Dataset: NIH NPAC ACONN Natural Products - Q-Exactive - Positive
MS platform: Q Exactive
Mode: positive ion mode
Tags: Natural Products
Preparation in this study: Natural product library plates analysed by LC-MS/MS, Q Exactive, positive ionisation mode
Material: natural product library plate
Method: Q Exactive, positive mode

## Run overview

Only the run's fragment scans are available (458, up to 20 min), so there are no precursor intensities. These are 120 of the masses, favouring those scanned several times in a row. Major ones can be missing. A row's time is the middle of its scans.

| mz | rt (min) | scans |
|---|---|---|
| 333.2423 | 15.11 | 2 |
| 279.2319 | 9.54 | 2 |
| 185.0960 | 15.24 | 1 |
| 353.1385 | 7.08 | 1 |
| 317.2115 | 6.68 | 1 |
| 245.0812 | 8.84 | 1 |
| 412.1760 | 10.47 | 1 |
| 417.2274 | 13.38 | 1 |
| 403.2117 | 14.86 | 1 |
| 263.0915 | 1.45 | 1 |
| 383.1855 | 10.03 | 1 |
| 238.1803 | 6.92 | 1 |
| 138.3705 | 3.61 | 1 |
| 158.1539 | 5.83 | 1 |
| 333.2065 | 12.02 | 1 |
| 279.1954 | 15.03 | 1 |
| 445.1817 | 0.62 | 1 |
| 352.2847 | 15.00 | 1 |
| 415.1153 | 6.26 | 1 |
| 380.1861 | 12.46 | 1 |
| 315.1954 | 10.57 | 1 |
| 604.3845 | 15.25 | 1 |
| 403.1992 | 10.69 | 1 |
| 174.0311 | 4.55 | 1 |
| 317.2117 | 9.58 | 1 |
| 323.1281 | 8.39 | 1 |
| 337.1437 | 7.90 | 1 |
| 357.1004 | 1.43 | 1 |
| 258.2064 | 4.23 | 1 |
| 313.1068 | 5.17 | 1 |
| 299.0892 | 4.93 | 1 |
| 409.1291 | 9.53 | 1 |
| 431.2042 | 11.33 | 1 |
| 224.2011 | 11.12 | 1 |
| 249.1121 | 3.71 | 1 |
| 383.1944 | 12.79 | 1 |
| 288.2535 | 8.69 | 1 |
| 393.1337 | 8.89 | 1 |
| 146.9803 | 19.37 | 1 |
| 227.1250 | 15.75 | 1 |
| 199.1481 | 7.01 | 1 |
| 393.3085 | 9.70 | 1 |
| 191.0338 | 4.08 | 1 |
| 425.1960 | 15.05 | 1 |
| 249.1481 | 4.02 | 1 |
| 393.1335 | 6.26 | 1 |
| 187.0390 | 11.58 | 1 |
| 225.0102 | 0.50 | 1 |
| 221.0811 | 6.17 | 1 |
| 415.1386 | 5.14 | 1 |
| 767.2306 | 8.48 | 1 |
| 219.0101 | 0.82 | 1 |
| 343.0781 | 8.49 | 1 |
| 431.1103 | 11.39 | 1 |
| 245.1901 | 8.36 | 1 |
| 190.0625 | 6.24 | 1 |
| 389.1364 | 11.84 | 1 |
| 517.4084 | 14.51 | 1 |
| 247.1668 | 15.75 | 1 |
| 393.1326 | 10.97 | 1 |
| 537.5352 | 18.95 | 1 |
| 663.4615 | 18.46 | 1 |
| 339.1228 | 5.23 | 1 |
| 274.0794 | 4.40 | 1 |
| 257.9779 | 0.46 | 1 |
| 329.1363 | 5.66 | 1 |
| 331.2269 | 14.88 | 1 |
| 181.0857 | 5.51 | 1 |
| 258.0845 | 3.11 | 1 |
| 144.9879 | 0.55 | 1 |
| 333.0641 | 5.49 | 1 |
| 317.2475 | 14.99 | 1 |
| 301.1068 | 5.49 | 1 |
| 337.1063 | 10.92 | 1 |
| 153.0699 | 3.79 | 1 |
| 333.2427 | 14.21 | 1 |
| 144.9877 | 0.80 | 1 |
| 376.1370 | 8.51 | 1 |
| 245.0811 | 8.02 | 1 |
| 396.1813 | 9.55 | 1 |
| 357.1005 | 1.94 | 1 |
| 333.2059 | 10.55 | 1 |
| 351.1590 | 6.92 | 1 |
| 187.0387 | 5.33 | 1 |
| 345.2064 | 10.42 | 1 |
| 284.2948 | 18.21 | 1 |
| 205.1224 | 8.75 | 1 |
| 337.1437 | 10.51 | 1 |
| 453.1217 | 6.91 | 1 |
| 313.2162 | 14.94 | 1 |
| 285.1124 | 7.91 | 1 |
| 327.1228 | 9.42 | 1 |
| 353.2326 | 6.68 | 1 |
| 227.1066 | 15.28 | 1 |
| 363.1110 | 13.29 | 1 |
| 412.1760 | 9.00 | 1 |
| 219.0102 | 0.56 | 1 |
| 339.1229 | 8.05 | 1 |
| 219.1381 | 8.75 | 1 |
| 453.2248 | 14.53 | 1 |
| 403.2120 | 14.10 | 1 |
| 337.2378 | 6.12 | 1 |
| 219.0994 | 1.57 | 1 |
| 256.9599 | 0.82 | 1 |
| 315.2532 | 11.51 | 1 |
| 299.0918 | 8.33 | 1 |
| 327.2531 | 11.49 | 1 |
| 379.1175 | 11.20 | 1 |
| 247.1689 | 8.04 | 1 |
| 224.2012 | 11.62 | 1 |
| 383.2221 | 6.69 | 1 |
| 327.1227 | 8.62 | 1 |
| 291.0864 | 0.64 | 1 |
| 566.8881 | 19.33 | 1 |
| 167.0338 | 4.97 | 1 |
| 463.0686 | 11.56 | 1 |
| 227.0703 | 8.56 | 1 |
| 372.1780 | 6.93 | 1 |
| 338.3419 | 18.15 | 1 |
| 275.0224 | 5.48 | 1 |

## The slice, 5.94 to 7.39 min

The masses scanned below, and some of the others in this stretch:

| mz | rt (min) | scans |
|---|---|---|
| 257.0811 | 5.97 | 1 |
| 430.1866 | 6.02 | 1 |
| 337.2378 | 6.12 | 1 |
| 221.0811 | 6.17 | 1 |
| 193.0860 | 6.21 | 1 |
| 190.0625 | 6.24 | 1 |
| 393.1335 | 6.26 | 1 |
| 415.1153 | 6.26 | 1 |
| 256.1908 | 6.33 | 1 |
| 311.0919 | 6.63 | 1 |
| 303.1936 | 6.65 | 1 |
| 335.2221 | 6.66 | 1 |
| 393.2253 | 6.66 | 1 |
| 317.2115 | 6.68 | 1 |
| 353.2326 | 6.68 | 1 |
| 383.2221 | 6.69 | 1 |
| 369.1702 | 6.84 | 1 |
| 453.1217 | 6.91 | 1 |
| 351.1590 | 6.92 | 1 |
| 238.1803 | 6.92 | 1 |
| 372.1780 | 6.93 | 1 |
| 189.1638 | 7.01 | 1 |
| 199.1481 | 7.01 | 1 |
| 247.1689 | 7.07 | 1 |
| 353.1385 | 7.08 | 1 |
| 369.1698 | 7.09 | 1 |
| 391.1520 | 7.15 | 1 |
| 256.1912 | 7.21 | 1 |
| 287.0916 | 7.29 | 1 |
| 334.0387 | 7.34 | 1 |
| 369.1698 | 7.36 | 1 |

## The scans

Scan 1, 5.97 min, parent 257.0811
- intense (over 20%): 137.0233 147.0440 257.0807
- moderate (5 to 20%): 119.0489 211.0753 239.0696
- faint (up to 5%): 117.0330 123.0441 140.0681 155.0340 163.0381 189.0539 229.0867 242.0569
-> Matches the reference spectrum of isoliquiritigenin. Formula C15H12O4, ion [M+H]+, structure O=C(C=Cc1ccc(O)cc1)c1ccc(O)cc1O. Could also be Liquiritigenin (O=C1CC(c2ccc(O)cc2)Oc2cc(O)ccc21).
Peaks:
  117.0330 C8H5O+
  119.0489 C8H7O+
  123.0441 C7H7O2+
  137.0233 C7H5O3+
  147.0440 C9H7O2+
  155.0340 C7H7O4+
  163.0381 C9H7O3+ (loss of C6H6O)
  211.0753 C14H11O2+ (loss of CH2O2)
  239.0696 C15H11O3+ (loss of H2O)
  257.0807 C15H13O4+ (precursor)

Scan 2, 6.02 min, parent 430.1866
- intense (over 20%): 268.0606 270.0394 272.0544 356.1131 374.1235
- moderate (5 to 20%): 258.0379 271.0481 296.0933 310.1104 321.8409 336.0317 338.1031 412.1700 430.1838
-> Losses from the precursor: C4H8 to 374.1235. Tentative formulas, best first: C23H28NO7+ 0.78. The first would be C23H27NO7 as [M+H]+. Assuming C23H28NO7+: fragments: 374.1235 C19H20NO7+, 356.1131 C19H18NO6+, 272.0544 C14H10NO5+, 270.0394 C14H8NO5+, 268.0606 C15H10NO4+. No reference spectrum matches.

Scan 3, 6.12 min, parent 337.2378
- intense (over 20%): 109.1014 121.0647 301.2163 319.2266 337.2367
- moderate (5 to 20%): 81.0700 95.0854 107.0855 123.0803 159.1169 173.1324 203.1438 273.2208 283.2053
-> The ion is C20H33O4+. Estimated probability 1.00.
Peaks:
  81.0700 C6H9+
  95.0854 C7H11+
  107.0855 C8H11+
  109.1014 C8H13+
  121.0647 C8H9O+
  123.0803 C8H11O+
  159.1169 C12H15+
  173.1324 C13H17+
  203.1438 C14H19O+
  273.2208 C19H29O+ (loss of CH2O2 + H2O)
  283.2053 C20H27O+ (loss of 3 H2O)
  301.2163 C20H29O2+ (loss of 2 H2O)
  319.2266 C20H31O3+ (loss of H2O)
  337.2367 C20H33O4+ (precursor)

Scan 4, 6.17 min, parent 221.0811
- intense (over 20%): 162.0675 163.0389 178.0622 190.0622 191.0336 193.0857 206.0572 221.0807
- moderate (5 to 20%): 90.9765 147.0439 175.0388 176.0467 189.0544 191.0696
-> Putatively 3,4,5-Trimethoxycinnamic acid (C12H14O5, [M+H-H2O]+): COc1cc(C=CC(=O)O)cc(OC)c1OC.
Peaks:
  147.0439 C9H7O2+ coumaroyl acylium
  162.0675 C10H10O2+•
  163.0389 C9H7O3+ caffeoyl acylium
  175.0388 C10H7O3+ (loss of C2H6O)
  178.0622 C10H10O3+•
  189.0544 C11H9O3+ (loss of CH4O)
  190.0622 C11H10O3+•
  191.0336 C10H7O4+ (loss of C2H6)
  191.0696 C11H11O3+ (loss of CH2O)
  193.0857 C11H13O3+ (loss of CO)
  206.0572 C11H10O4+•
  221.0807 C12H13O4+ (precursor)

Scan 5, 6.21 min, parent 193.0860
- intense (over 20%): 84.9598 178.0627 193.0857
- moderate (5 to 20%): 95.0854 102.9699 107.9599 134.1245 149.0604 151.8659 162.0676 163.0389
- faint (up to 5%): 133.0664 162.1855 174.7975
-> The ion is C11H13O3+. May be an in-source fragment. Estimated probability 0.97.
Peaks:
  95.0854 C7H11+ (loss of C4H2O3)
  149.0604 C9H9O2+ (loss of C2H4O)
  162.0676 C10H10O2+•
  163.0389 C9H7O3+ (loss of C2H6)
  178.0627 C10H10O3+•
  193.0857 C11H13O3+ (precursor)

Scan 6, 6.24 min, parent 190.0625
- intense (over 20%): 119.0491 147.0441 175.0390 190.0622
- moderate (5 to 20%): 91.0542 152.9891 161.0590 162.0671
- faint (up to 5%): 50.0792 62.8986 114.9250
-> Low-mass fragments fit 91.0542 C7H7+. Tentative formulas, best first: C7H13NO3P+ 0.28. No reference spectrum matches.

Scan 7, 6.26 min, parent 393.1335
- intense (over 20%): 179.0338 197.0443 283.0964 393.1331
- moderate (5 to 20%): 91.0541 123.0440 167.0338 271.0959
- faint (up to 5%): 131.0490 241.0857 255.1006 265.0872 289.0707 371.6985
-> [M+H]+ of C23H20O6; a weak lead is COc1cc(O)c(C(=O)C=Cc2ccccc2)c(O)c1Cc1cccc(O)c1O or something close to it. Estimated probability 0.51.
Peaks:
  91.0541 C7H7+
  123.0440 C7H7O2+
  131.0490 C9H7O+
  167.0338 C8H7O4+
  179.0338 C9H7O4+
  197.0443 C9H9O5+
  271.0959 C16H15O4+
  283.0964 C17H15O4+
  393.1331 C23H21O6+ (precursor)

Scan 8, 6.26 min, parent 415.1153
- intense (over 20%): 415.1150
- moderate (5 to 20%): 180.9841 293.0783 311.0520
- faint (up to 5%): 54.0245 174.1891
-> Comes out with scan 7, and the two masses fit one molecule, C23H20O6, as [M+H]+ there and [M+Na]+ here. That would make the ion C23H20NaO6+.
Peaks:
  293.0783 C16H14NaO4+
  311.0520 C15H12NaO6+
  415.1150 C23H20NaO6+ (precursor)

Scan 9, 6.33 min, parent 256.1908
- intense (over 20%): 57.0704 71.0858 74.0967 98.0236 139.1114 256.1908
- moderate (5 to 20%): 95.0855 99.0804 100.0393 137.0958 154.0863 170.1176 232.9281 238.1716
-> The ion is C14H26NO3+. Estimated probability 0.99.
Peaks:
  57.0704 C4H9+
  71.0858 C5H11+
  74.0967 C4H12N+
  95.0855 C7H11+
  98.0236 C4H4NO2+
  99.0804 C6H11O+
  100.0393 C4H6NO2+
  137.0958 C9H13O+
  139.1114 C9H15O+
  154.0863 C8H12NO2+
  170.1176 C9H16NO2+ (loss of C5H10O)
  256.1908 C14H26NO3+ (precursor)

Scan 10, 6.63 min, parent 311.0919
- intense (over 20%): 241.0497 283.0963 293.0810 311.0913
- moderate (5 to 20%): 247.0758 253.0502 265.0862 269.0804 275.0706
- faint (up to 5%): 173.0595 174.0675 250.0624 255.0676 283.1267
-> The ion is C18H15O5+. Estimated probability 1.00.
Peaks:
  241.0497 C14H9O4+ (loss of C4H6O)
  247.0758 C17H11O2+ (loss of CH2O2 + H2O)
  253.0502 C15H9O4+ (loss of C3H6O)
  265.0862 C17H13O3+ (loss of CH2O2)
  269.0804 C16H13O4+ (loss of C2H2O)
  275.0706 C18H11O3+ (loss of 2 H2O)
  283.0963 C17H15O4+ (loss of CO)
  293.0810 C18H13O4+ (loss of H2O)
  311.0913 C18H15O5+ (precursor)

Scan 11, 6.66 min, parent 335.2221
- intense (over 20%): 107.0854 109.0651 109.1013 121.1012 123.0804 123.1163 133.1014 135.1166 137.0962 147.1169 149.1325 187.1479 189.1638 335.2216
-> The ion is C20H31O4+. Estimated probability 0.99.
Peaks:
  107.0854 C8H11+
  109.0651 C7H9O+
  109.1013 C8H13+
  121.1012 C9H13+
  123.0804 C8H11O+
  123.1163 C9H15+
  133.1014 C10H13+
  135.1166 C10H15+
  137.0962 C9H13O+
  147.1169 C11H15+
  149.1325 C11H17+
  187.1479 C14H19+
  189.1638 C14H21+
  335.2216 C20H31O4+ (precursor)

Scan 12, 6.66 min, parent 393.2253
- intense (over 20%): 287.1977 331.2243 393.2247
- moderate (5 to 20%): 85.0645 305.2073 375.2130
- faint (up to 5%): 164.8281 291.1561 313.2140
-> Ion formula probably C20H34NaO6+. Estimated probability 0.88.
Peaks:
  85.0645 C5H9O+
  287.1977 C17H28NaO2+
  313.2140 C19H30NaO2+ (loss of CH4O4)
  331.2243 C19H32NaO3+ (loss of CH2O3)
  375.2130 C20H32NaO5+ (loss of H2O)
  393.2247 C20H34NaO6+ (precursor)

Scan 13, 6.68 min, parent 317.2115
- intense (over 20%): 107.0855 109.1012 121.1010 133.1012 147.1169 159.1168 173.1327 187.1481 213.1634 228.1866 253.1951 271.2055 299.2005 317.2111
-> The ion is C20H29O3+. Estimated probability 1.00.
Peaks:
  107.0855 C8H11+
  109.1012 C8H13+
  121.1010 C9H13+
  133.1012 C10H13+
  147.1169 C11H15+
  159.1168 C12H15+
  173.1327 C13H17+
  187.1481 C14H19+
  213.1634 C16H21+
  228.1866 C17H24+•
  253.1951 C19H25+ (loss of CH2O2 + H2O)
  271.2055 C19H27O+ (loss of CH2O2)
  299.2005 C20H27O2+ (loss of H2O)
  317.2111 C20H29O3+ (precursor)

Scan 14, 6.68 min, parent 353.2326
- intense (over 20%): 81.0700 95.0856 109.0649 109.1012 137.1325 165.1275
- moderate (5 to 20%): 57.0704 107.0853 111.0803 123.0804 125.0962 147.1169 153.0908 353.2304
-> The ion is C20H33O5+. Estimated probability 0.99.
Peaks:
  57.0704 C4H9+
  81.0700 C6H9+
  95.0856 C7H11+
  107.0853 C8H11+
  109.0649 C7H9O+
  109.1012 C8H13+
  111.0803 C7H11O+
  123.0804 C8H11O+
  125.0962 C8H13O+
  137.1325 C10H17+
  147.1169 C11H15+
  153.0908 C9H13O2+
  165.1275 C11H17O+
  353.2304 C20H33O5+ (precursor)

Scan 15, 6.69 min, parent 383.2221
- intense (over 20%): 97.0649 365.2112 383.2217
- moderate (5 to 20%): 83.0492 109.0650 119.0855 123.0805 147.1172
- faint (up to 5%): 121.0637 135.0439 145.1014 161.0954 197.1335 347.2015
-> The ion is C24H31O4+. Estimated probability 0.98.
Peaks:
  83.0492 C5H7O+
  97.0649 C6H9O+
  109.0650 C7H9O+
  119.0855 C9H11+
  123.0805 C8H11O+
  135.0439 C8H7O2+
  145.1014 C11H13+
  147.1172 C11H15+
  161.0954 C11H13O+
  347.2015 C24H27O2+ (loss of 2 H2O)
  365.2112 C24H29O3+ (loss of H2O)
  383.2217 C24H31O4+ (precursor)

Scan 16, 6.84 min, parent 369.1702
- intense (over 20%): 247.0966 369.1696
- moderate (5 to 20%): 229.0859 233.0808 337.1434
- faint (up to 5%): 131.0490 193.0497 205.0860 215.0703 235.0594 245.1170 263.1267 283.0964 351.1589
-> Putatively 8-[(E)-3-hydroxy-3-methylbut-1-enyl]-5,7-dimethoxy-2-phenyl-2,3-dihydrochromen-4-one (C22H24O5, [M+H]+): COc1cc(OC)c2c(c1C=CC(C)(C)O)OC(c1ccccc1)CC2=O.
Peaks:
  131.0490 C9H7O+
  193.0497 C10H9O4+
  205.0860 C12H13O3+
  215.0703 C13H11O3+
  229.0859 C14H13O3+
  233.0808 C13H13O4+
  235.0594 C12H11O5+
  245.1170 C15H17O3+
  247.0966 C14H15O4+
  283.0964 C17H15O4+ from *c1c(OC)cc(OC)c2c1OC(c1ccccc1)CC2=O
  337.1434 C21H21O4+ (loss of CH4O)
  351.1589 C22H23O4+ (loss of H2O)
  369.1696 C22H25O5+ (precursor)

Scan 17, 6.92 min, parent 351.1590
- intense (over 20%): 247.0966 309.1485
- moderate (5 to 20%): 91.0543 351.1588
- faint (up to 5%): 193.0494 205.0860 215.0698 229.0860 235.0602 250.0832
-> Ion C22H23O4+, likely [M+H]+ of C22H22O4; structure open. Estimated probability 0.94.
Peaks:
  91.0543 C7H7+
  247.0966 C14H15O4+
  309.1485 C20H21O3+ (loss of C2H2O)
  351.1588 C22H23O4+ (precursor)

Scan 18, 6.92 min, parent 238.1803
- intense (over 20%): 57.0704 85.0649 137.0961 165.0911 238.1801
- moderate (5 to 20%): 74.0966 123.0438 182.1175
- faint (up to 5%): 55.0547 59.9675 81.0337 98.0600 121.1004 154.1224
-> A weak lead: FA 10:3;O amide of isobutylamine, C14H23NO2, [M+H]+. Estimated probability 0.60.
Peaks:
  55.0547 C4H7+
  57.0704 C4H9+
  74.0966 C4H12N+
  81.0337 C5H5O+
  85.0649 C5H9O+
  98.0600 C5H8NO+
  123.0438 C7H7O2+
  137.0961 C9H13O+
  154.1224 C9H16NO+ (loss of C5H8O)
  165.0911 C10H13O2+ (loss of C4H11N)
  182.1175 C10H16NO2+ (loss of C4H8)
  238.1801 C14H24NO2+ (precursor)

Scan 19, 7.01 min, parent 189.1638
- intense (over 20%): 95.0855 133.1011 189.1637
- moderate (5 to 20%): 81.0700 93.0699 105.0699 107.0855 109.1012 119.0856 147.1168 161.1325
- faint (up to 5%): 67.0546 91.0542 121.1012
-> The ion is C14H21+. Estimated probability 1.00.
Peaks:
  67.0546 C5H7+
  81.0700 C6H9+
  91.0542 C7H7+ (loss of C7H14)
  93.0699 C7H9+ (loss of C7H12)
  95.0855 C7H11+ (loss of C7H10)
  105.0699 C8H9+ (loss of C6H12)
  107.0855 C8H11+ (loss of C6H10)
  109.1012 C8H13+ (loss of C6H8)
  119.0856 C9H11+ (loss of C5H10)
  121.1012 C9H13+ (loss of C5H8)
  133.1011 C10H13+ (loss of C4H8)
  147.1168 C11H15+ (loss of C3H6)
  161.1325 C12H17+ (loss of C2H4)
  189.1637 C14H21+ (precursor)

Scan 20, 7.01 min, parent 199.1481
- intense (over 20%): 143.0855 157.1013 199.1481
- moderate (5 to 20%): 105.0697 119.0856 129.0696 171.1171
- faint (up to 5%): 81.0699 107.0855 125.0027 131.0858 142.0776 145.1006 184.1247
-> The ion is C15H19+. Estimated probability 1.00.
Peaks:
  81.0699 C6H9+
  105.0697 C8H9+ (loss of C7H10)
  107.0855 C8H11+ (loss of C7H8)
  119.0856 C9H11+ (loss of C6H8)
  129.0696 C10H9+ (loss of C5H10)
  131.0858 C10H11+ (loss of C5H8)
  143.0855 C11H11+ (loss of C4H8)
  145.1006 C11H13+ (loss of C4H6)
  157.1013 C12H13+ (loss of C3H6)
  171.1171 C13H15+ (loss of C2H4)
  199.1481 C15H19+ (precursor)

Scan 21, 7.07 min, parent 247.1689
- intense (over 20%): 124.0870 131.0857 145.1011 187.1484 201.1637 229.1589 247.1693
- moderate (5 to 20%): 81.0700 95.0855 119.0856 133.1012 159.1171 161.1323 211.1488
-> The ion is C16H23O2+. Estimated probability 1.00.
Peaks:
  81.0700 C6H9+
  95.0855 C7H11+
  119.0856 C9H11+
  131.0857 C10H11+
  133.1012 C10H13+
  145.1011 C11H13+
  159.1171 C12H15+ (loss of C4H8O2)
  161.1323 C12H17+ (loss of C4H6O2)
  187.1484 C14H19+ (loss of C2H4O2)
  201.1637 C15H21+ (loss of CH2O2)
  211.1488 C16H19+ (loss of 2 H2O)
  229.1589 C16H21O+ (loss of H2O)
  247.1693 C16H23O2+ (precursor)

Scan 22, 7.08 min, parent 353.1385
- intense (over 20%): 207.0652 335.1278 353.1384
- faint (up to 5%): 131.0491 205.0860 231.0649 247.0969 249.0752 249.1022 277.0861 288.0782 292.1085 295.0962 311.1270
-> The ion is C21H21O5+. Estimated probability 1.00.
Peaks:
  207.0652 C11H11O4+
  231.0649 C13H11O4+
  335.1278 C21H19O4+ (loss of H2O)
  353.1384 C21H21O5+ (precursor)

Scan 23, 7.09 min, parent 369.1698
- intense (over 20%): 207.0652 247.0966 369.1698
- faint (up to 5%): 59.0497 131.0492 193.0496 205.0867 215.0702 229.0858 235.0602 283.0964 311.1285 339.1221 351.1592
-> C22H24O5, seen as [M+H]+. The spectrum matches 8-[(E)-3-hydroxy-3-methylbut-1-enyl]-5,7-dimethoxy-2-phenyl-2,3-dihydrochromen-4-one, COc1cc(OC)c2c(c1C=CC(C)(C)O)OC(c1ccccc1)CC2=O (MSI level 2).
Peaks:
  59.0497 C3H7O+
  131.0492 C9H7O+
  193.0496 C10H9O4+
  205.0867 C12H13O3+
  207.0652 C11H11O4+
  215.0702 C13H11O3+
  229.0858 C14H13O3+
  235.0602 C12H11O5+
  247.0966 C14H15O4+
  283.0964 C17H15O4+ from *c1c(OC)cc(OC)c2c1OC(c1ccccc1)CC2=O
  311.1285 C19H19O4+ from *C=Cc1c(OC)cc(OC)c2c1OC(c1ccccc1)CC2=O
  339.1221 C20H19O5+ (loss of C2H6)
  351.1592 C22H23O4+ (loss of H2O)
  369.1698 C22H25O5+ (precursor)

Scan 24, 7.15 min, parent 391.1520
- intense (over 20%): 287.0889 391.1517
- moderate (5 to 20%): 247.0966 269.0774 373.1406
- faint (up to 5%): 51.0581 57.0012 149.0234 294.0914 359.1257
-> Ion C22H24NaO5+, likely [M+Na]+ of C22H24O5; structure open. Estimated probability 1.00.
Structure candidates for C22H24O5 [M+Na]+, most likely first:
  COc1cc(OC)c2c(c1C=CC(C)(C)O)OC(c1ccccc1)CC2=O 10%
  other 90%
Peaks:
  247.0966 C14H15O4+
  269.0774 C14H14NaO4+
  287.0889 C14H16NaO5+
  359.1257 C21H20NaO4+ (loss of CH4O)
  373.1406 C22H22NaO4+ (loss of H2O)
  391.1517 C22H24NaO5+ (precursor)

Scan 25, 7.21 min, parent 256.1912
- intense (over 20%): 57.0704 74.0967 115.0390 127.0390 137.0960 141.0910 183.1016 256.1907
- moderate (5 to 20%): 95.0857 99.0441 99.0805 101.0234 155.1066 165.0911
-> Ion C14H26NO3+, likely [M+H]+ of C14H25NO3; structure open. Estimated probability 0.92.
Structure candidates for C14H25NO3 [M+H]+, most likely first:
  5-hexanoyl-5-hydroxy-1-(2-methylpropyl)pyrrolidin-2-one, CCCCCC(=O)C1(O)CCC(=O)N1CC(C)C 10%
  other 90%
Peaks:
  57.0704 C4H9+
  74.0967 C4H12N+
  95.0857 C7H11+
  99.0441 C5H7O2+
  99.0805 C6H11O+
  101.0234 C4H5O3+
  115.0390 C5H7O3+
  127.0390 C6H7O3+
  137.0960 C9H13O+
  141.0910 C8H13O2+
  155.1066 C9H15O2+
  183.1016 C10H15O3+ (loss of C4H11N)
  256.1907 C14H26NO3+ (precursor)

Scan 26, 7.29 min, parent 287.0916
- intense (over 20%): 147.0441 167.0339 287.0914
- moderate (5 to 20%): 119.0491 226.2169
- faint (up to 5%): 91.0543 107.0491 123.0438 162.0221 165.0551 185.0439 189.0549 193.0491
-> [M+H]+ of C16H14O5, probably Sakuranetin, COc1cc(O)c2c(c1)OC(c1ccc(O)cc1)CC2=O. Estimated probability 0.74. Class: Flavonoids.
Structure candidates for C16H14O5 [M+H]+, most likely first:
  Sakuranetin, COc1cc(O)c2c(c1)OC(c1ccc(O)cc1)CC2=O 74%
  other 26%
Peaks:
  119.0491 C8H7O+
  147.0441 C9H7O2+
  167.0339 C8H7O4+
  185.0439 C8H9O5+
  287.0914 C16H15O5+ (precursor)

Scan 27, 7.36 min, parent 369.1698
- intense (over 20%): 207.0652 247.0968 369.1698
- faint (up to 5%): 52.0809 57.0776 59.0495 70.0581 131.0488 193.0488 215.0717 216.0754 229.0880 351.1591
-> C22H24O5, seen as [M+H]+. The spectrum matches 8-[(E)-3-hydroxy-3-methylbut-1-enyl]-5,7-dimethoxy-2-phenyl-2,3-dihydrochromen-4-one, c1ccccc1C1CC(=O)c2c(OC)cc(OC)c(C=CC(C)(C)O)c2O1 (MSI level 2).
Peaks:
  59.0495 C3H7O+
  131.0488 C9H7O+
  193.0488 C10H9O4+
  207.0652 C11H11O4+
  247.0968 C14H15O4+
  351.1591 C22H23O4+ (loss of H2O)
  369.1698 C22H25O5+ (precursor)

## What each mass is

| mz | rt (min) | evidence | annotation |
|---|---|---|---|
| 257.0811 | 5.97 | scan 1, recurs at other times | putatively isoliquiritigenin or an isomer, C15H12O4 [M+H]+ (perhaps background, or a peak's tail) |
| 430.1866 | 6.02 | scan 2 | not assigned |
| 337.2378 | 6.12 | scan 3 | C20H33O4+ |
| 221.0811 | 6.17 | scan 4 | putatively 3,4,5-Trimethoxycinnamic acid, C12H14O5 [M+H-H2O]+ |
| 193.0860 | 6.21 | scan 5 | C11H13O3+ |
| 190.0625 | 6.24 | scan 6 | not assigned |
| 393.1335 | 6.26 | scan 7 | tentatively COc1cc(O)c(C(=O)C=Cc2ccccc2)c(O)c1Cc1cccc(O)c1O or an isomer, C23H20O6 [M+H]+ |
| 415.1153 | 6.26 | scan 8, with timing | probably [M+Na]+ of the molecule that gives 393.1335 (C23H20O6) |
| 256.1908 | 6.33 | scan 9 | C14H26NO3+ |
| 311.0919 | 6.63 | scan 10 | C18H15O5+ |
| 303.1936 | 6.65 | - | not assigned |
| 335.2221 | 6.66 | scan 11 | C20H31O4+ |
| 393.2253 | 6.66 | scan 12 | tentatively C20H34NaO6+ |
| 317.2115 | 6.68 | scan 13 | C20H29O3+ |
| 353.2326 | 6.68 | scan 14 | C20H33O5+ |
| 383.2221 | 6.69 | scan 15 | C24H31O4+ |
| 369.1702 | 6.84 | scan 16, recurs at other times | putatively 8-[(E)-3-hydroxy-3-methylbut-1-enyl]-5,7-dimethoxy-2-phenyl-2,3-dihydrochromen-4-one, C22H24O5 [M+H]+ (perhaps background, or a peak's tail) |
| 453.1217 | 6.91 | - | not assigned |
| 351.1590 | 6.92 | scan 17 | probably C22H22O4 [M+H]+ |
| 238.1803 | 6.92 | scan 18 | tentatively FA 10:3;O amide of isobutylamine, C14H23NO2 [M+H]+ |
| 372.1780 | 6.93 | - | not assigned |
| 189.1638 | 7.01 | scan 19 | C14H21+ |
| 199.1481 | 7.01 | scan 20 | C15H19+ |
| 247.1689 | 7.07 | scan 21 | C16H23O2+ |
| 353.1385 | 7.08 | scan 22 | C21H21O5+ |
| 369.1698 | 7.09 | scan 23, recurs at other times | putatively 8-[(E)-3-hydroxy-3-methylbut-1-enyl]-5,7-dimethoxy-2-phenyl-2,3-dihydrochromen-4-one, C22H24O5 [M+H]+ (perhaps background, or a peak's tail) |
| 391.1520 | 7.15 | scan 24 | probably C22H24O5 [M+Na]+ |
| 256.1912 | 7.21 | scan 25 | probably C14H25NO3 [M+H]+ |
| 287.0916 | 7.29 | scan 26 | likely Sakuranetin, C16H14O5 [M+H]+ |
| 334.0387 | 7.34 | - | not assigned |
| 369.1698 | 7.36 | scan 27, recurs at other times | putatively 8-[(E)-3-hydroxy-3-methylbut-1-enyl]-5,7-dimethoxy-2-phenyl-2,3-dihydrochromen-4-one, C22H24O5 [M+H]+ (perhaps background, or a peak's tail) |

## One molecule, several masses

- At 6.26 min, 2 masses probably come from one molecule, tentatively COc1cc(O)c(C(=O)C=Cc2ccccc2)c(O)c1Cc1cccc(O)c1O or an isomer (C23H20O6): 393.1335 [M+H]+ and 415.1153 [M+Na]+.